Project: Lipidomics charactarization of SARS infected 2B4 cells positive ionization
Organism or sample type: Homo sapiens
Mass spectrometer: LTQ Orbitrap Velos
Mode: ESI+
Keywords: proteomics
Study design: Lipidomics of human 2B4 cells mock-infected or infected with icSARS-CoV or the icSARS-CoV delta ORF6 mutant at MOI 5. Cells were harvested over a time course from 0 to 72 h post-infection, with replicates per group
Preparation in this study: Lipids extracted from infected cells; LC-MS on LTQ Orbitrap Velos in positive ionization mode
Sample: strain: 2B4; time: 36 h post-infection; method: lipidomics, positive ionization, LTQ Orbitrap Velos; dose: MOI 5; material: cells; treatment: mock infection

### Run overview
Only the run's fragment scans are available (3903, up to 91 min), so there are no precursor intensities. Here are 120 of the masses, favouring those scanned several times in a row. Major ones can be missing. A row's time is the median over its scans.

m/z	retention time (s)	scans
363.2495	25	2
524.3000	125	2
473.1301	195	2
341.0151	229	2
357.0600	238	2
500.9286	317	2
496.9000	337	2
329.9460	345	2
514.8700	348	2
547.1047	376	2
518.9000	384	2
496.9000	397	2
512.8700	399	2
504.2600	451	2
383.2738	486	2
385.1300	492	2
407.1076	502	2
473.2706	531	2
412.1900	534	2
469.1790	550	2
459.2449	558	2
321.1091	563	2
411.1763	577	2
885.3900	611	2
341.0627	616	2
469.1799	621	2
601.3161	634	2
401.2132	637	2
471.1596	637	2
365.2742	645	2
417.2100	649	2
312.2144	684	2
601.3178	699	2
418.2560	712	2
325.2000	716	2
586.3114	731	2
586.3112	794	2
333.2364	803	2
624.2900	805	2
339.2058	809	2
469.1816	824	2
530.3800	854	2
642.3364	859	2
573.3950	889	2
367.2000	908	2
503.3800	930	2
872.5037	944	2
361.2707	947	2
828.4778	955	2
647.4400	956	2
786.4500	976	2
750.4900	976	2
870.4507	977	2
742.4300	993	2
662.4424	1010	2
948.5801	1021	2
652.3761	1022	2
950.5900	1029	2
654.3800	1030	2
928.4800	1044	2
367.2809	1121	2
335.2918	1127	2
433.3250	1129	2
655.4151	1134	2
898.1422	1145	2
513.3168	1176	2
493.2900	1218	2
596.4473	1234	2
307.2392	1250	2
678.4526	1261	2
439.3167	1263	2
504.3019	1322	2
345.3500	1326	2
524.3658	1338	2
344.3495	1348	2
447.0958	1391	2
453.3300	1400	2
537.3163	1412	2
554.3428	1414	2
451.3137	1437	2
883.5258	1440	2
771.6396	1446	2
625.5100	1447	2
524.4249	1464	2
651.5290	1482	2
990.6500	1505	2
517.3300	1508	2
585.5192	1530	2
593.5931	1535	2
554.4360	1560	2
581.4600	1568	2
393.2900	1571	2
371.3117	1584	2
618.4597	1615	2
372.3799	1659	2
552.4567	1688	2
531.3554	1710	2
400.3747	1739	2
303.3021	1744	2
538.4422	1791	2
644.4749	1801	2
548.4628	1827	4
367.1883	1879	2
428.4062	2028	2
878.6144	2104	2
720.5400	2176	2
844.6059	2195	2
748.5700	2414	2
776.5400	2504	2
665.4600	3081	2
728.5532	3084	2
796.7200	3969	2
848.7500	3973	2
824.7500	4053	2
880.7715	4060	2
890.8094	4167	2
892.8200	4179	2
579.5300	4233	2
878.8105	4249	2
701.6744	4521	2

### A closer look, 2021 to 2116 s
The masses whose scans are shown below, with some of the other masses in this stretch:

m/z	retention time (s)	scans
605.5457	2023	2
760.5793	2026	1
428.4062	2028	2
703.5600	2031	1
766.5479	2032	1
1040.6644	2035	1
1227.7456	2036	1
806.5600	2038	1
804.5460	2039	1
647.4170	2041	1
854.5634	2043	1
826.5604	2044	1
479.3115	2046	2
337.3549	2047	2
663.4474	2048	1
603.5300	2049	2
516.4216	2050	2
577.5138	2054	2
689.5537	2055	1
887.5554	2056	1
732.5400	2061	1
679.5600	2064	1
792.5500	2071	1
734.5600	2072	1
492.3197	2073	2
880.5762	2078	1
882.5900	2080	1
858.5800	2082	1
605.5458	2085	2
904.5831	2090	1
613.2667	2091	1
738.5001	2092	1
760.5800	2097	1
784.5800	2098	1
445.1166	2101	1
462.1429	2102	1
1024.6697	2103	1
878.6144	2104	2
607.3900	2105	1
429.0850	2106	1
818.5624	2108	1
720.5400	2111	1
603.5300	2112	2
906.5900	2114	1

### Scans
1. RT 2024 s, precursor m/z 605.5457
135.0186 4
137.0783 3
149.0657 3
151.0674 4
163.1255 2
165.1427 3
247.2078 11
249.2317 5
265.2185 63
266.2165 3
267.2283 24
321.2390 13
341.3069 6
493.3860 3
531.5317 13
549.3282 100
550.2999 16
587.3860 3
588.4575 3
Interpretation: Composition C39H73O4+; not identified further. This scan alone may not settle the call.

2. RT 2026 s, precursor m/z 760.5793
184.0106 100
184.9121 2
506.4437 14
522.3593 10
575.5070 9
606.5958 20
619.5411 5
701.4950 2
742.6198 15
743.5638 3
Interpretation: Ion formula probably C42H83NO8P+. This scan alone may not settle the call.

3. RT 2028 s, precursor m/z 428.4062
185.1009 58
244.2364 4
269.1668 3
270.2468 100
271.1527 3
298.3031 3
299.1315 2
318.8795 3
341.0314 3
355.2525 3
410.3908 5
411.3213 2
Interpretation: Ion formula probably C26H54NO3+.

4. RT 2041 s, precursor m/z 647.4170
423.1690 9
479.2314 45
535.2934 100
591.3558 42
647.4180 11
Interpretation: Losses from the precursor: C4H8 to 591.3558. Formula candidates: C41H60O4P+ 0.48; C30H63O14+ 0.22; C31H59N4O10+ 0.17. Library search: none.

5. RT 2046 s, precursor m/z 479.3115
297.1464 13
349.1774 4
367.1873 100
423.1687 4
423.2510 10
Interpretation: Ion formula probably C31H43O4+.
Assigned peaks:
297.1464 C19H21O3+
349.1774 C23H25O3+
367.1873 C23H27O4+
423.2510 C27H35O4+

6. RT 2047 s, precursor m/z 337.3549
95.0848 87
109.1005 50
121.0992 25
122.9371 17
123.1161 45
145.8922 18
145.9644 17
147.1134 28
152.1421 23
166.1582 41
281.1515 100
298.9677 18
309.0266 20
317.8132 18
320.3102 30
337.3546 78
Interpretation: C22H45N2+; most likely C22H44N2 as [M+H]+. No structure assigned.

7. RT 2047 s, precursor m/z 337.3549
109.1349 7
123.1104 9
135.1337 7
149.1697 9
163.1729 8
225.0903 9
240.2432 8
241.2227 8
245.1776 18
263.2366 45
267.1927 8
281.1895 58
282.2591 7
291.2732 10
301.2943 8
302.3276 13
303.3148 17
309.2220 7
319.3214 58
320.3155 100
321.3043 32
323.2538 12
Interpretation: Ion formula probably C22H45N2+.

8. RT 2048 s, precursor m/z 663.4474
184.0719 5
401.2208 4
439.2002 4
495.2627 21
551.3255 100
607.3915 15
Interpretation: Likely Tris(2,4-di-tert-butylphenyl)phosphate, CC(C)(C)c1ccc(OP(=O)(Oc2ccc(C(C)(C)C)cc2C(C)(C)C)Oc2ccc(C(C)(C)C)cc2C(C)(C)C)c(C(C)(C)C)c1 or a close isomer (C42H63O4P, [M+H]+). Class: Organic phosphoric acids and derivatives.
Possible structures for C42H63O4P [M+H]+ (probability):
Tris(2,4-di-tert-butylphenyl)phosphate, CC(C)(C)c1ccc(OP(=O)(Oc2ccc(C(C)(C)C)cc2C(C)(C)C)Oc2ccc(C(C)(C)C)cc2C(C)(C)C)c(C(C)(C)C)c1 39%
tris(3,5-ditert-butylphenyl) phosphate, CC(C)(C)c1cc(OP(=O)(Oc2cc(C(C)(C)C)cc(C(C)(C)C)c2)Oc2cc(C(C)(C)C)cc(C(C)(C)C)c2)cc(C(C)(C)C)c1 4%
something else 57%
Assigned peaks:
439.2002 C26H32O4P+
495.2627 C30H40O4P+
551.3255 C34H48O4P+

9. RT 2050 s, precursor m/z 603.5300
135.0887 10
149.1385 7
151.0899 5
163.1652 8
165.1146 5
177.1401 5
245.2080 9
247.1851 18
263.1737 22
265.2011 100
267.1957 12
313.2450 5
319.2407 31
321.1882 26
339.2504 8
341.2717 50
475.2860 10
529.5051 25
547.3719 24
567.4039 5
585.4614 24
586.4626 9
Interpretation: Composition C39H71O4+; not identified further. This scan alone may not settle the call.

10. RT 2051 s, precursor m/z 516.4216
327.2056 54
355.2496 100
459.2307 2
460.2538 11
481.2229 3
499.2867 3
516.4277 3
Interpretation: Composition C29H58NO6+; not identified further. This scan alone may not settle the call. Some main peaks are unassigned, so the spectrum may be mixed.

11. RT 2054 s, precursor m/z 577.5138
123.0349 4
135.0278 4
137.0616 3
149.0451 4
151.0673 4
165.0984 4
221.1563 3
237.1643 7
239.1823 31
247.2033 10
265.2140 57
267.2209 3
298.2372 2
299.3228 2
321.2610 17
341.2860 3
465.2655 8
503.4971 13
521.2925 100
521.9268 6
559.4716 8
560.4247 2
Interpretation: Ion formula probably C37H69O4+.

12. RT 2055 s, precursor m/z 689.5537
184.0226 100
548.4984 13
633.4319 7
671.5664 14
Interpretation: Composition C38H78N2O6P+; not identified further.

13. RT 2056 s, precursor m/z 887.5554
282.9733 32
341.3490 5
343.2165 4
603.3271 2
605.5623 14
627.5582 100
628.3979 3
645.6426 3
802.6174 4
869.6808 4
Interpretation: C47H84O13P+; most likely C47H83O13P as [M+H]+. No structure assigned. This scan alone may not settle the call.
Assigned peaks:
605.5623 C43H73O+

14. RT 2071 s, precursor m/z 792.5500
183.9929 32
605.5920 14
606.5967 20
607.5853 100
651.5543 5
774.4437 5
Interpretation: Ion formula probably C45H79NO8P+. This scan alone may not settle the call.

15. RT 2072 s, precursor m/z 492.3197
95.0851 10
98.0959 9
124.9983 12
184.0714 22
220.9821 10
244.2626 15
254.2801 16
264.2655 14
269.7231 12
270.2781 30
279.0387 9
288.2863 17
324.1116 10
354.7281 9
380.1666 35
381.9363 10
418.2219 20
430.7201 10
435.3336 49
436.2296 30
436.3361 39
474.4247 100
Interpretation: Composition C28H47NO4P+; not identified further. This ion alone may not settle the call.

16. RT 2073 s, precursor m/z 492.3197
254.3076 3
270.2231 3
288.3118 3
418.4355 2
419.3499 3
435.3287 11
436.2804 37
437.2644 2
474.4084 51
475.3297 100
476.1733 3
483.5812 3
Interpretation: Composition C28H47NO4P+; not identified further. This ion alone may not settle the call. Some main peaks are unassigned, so the spectrum may be mixed.

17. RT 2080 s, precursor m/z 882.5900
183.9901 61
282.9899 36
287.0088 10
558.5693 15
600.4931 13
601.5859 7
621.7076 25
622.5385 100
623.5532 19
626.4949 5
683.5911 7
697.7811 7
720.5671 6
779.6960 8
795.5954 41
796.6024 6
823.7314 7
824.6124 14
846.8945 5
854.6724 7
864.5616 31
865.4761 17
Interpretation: Tentatively the lipid PC 44:10 (C52H84NO8P, [M+H]+). This scan alone may not settle the call.
Assigned peaks:
183.9901 C7H5O4P+•
287.0088 C14H8O5P+
600.4931 C38H66NO4+
601.5859 C41H77O2+
683.5911 C45H79O4+
720.5671 C50H74NO2+
864.5616 C52H81O8P+•

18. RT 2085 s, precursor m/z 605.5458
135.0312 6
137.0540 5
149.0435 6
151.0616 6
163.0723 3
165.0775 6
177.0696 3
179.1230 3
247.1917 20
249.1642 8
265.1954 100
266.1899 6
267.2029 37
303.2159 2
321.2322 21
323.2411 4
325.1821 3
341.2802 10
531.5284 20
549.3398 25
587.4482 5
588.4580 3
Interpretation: Composition C39H73O4+; not identified further. This scan alone may not settle the call.

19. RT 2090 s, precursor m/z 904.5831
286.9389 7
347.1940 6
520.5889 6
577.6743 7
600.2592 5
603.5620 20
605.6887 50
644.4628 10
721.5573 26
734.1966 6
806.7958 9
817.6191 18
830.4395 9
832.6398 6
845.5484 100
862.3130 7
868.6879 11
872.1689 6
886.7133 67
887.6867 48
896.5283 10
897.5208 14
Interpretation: Ion formula probably C47H87NO13P+.

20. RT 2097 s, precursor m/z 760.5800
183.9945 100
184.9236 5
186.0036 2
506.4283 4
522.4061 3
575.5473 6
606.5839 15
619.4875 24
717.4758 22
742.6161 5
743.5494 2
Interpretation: Ion formula probably C42H83NO8P+. This scan alone may not settle the call.

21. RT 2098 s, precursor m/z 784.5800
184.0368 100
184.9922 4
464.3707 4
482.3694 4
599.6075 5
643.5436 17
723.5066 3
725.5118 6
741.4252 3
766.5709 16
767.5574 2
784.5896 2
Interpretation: Ion formula probably C44H83NO8P+. This scan alone may not settle the call.

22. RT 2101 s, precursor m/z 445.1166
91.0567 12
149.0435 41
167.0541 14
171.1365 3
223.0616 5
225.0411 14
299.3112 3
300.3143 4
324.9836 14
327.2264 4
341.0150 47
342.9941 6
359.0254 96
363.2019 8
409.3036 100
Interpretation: Reads as siloxane background ion.

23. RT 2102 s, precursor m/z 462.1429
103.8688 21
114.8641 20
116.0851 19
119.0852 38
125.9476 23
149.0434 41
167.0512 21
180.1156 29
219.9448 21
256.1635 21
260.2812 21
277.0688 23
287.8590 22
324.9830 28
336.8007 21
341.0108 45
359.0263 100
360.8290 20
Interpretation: By mass alone: 149.0434 C5H9O5+, 119.0852 C9H11+. No formula scored well. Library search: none.

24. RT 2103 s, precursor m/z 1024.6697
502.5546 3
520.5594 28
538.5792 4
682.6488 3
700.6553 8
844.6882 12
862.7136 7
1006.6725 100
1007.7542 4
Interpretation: Ion formula probably C52H98NO18+.

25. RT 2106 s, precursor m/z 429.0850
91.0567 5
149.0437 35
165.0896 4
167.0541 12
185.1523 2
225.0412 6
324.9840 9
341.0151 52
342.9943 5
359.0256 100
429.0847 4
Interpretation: Reads as siloxane background ion.

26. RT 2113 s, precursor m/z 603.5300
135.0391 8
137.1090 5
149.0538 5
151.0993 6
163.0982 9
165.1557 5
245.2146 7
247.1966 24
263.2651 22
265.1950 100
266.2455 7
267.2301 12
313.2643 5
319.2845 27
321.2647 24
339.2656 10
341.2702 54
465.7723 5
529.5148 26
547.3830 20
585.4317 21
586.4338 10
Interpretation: Composition C39H71O4+; not identified further. This scan alone may not settle the call.

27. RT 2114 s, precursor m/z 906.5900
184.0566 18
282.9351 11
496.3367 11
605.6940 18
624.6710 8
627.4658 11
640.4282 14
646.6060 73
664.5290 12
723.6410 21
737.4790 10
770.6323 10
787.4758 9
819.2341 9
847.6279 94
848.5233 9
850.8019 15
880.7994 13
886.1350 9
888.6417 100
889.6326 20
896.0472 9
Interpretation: Ion formula probably C47H87NO13P+. The selected precursor is its M+2 isotope peak.

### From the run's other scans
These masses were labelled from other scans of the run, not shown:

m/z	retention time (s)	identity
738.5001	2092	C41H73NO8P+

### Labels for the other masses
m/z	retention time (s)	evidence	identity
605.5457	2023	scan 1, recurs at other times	probably C39H73O4+ (perhaps background, or a peak's tail)
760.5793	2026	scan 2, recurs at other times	tentatively C42H83NO8P+ (perhaps background, or a peak's tail)
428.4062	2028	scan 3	tentatively C26H54NO3+
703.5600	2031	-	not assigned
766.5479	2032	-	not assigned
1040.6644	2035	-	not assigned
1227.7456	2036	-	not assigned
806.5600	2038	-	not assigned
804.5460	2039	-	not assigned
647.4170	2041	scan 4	not assigned
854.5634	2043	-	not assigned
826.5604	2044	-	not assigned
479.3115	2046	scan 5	tentatively C31H43O4+
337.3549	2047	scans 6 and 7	probably C22H44N2 [M+H]+
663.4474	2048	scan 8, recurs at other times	likely Tris(2,4-di-tert-butylphenyl)phosphate or an isomer, C42H63O4P [M+H]+, usually a lab contaminant (perhaps background, or a peak's tail)
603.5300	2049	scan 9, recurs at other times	probably C39H71O4+ (perhaps background, or a peak's tail)
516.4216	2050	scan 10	probably C29H58NO6+ (the spectrum may be mixed)
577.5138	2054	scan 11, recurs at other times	tentatively C37H69O4+ (perhaps background, or a peak's tail)
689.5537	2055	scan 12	probably C38H78N2O6P+
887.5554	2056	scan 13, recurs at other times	probably C47H83O13P [M+H]+ (perhaps background, or a peak's tail)
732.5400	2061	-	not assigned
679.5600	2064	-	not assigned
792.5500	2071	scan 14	tentatively C45H79NO8P+
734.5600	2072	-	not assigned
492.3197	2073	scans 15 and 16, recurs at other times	probably C28H47NO4P+ (perhaps background, or a peak's tail)
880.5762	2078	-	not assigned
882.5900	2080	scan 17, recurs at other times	tentatively PC 44:10, C52H84NO8P [M+H]+ (perhaps background, or a peak's tail)
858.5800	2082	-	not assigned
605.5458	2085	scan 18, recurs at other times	probably C39H73O4+ (perhaps background, or a peak's tail)
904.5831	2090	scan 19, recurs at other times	tentatively C47H87NO13P+ (perhaps background, or a peak's tail)
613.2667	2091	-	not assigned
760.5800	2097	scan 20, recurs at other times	tentatively C42H83NO8P+ (perhaps background, or a peak's tail)
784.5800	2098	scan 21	tentatively C44H83NO8P+
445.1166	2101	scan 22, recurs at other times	probably a siloxane background ion (perhaps background, or a peak's tail)
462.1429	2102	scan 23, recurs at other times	not assigned (perhaps background, or a peak's tail)
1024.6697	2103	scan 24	tentatively C52H98NO18+
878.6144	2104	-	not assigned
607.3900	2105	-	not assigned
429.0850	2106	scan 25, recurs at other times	probably a siloxane background ion (perhaps background, or a peak's tail)
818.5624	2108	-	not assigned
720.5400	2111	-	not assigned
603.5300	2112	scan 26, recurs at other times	probably C39H71O4+ (perhaps background, or a peak's tail)
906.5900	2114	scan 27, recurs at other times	perhaps an isotope peak of C47H87NO13P+ (perhaps background, or a peak's tail)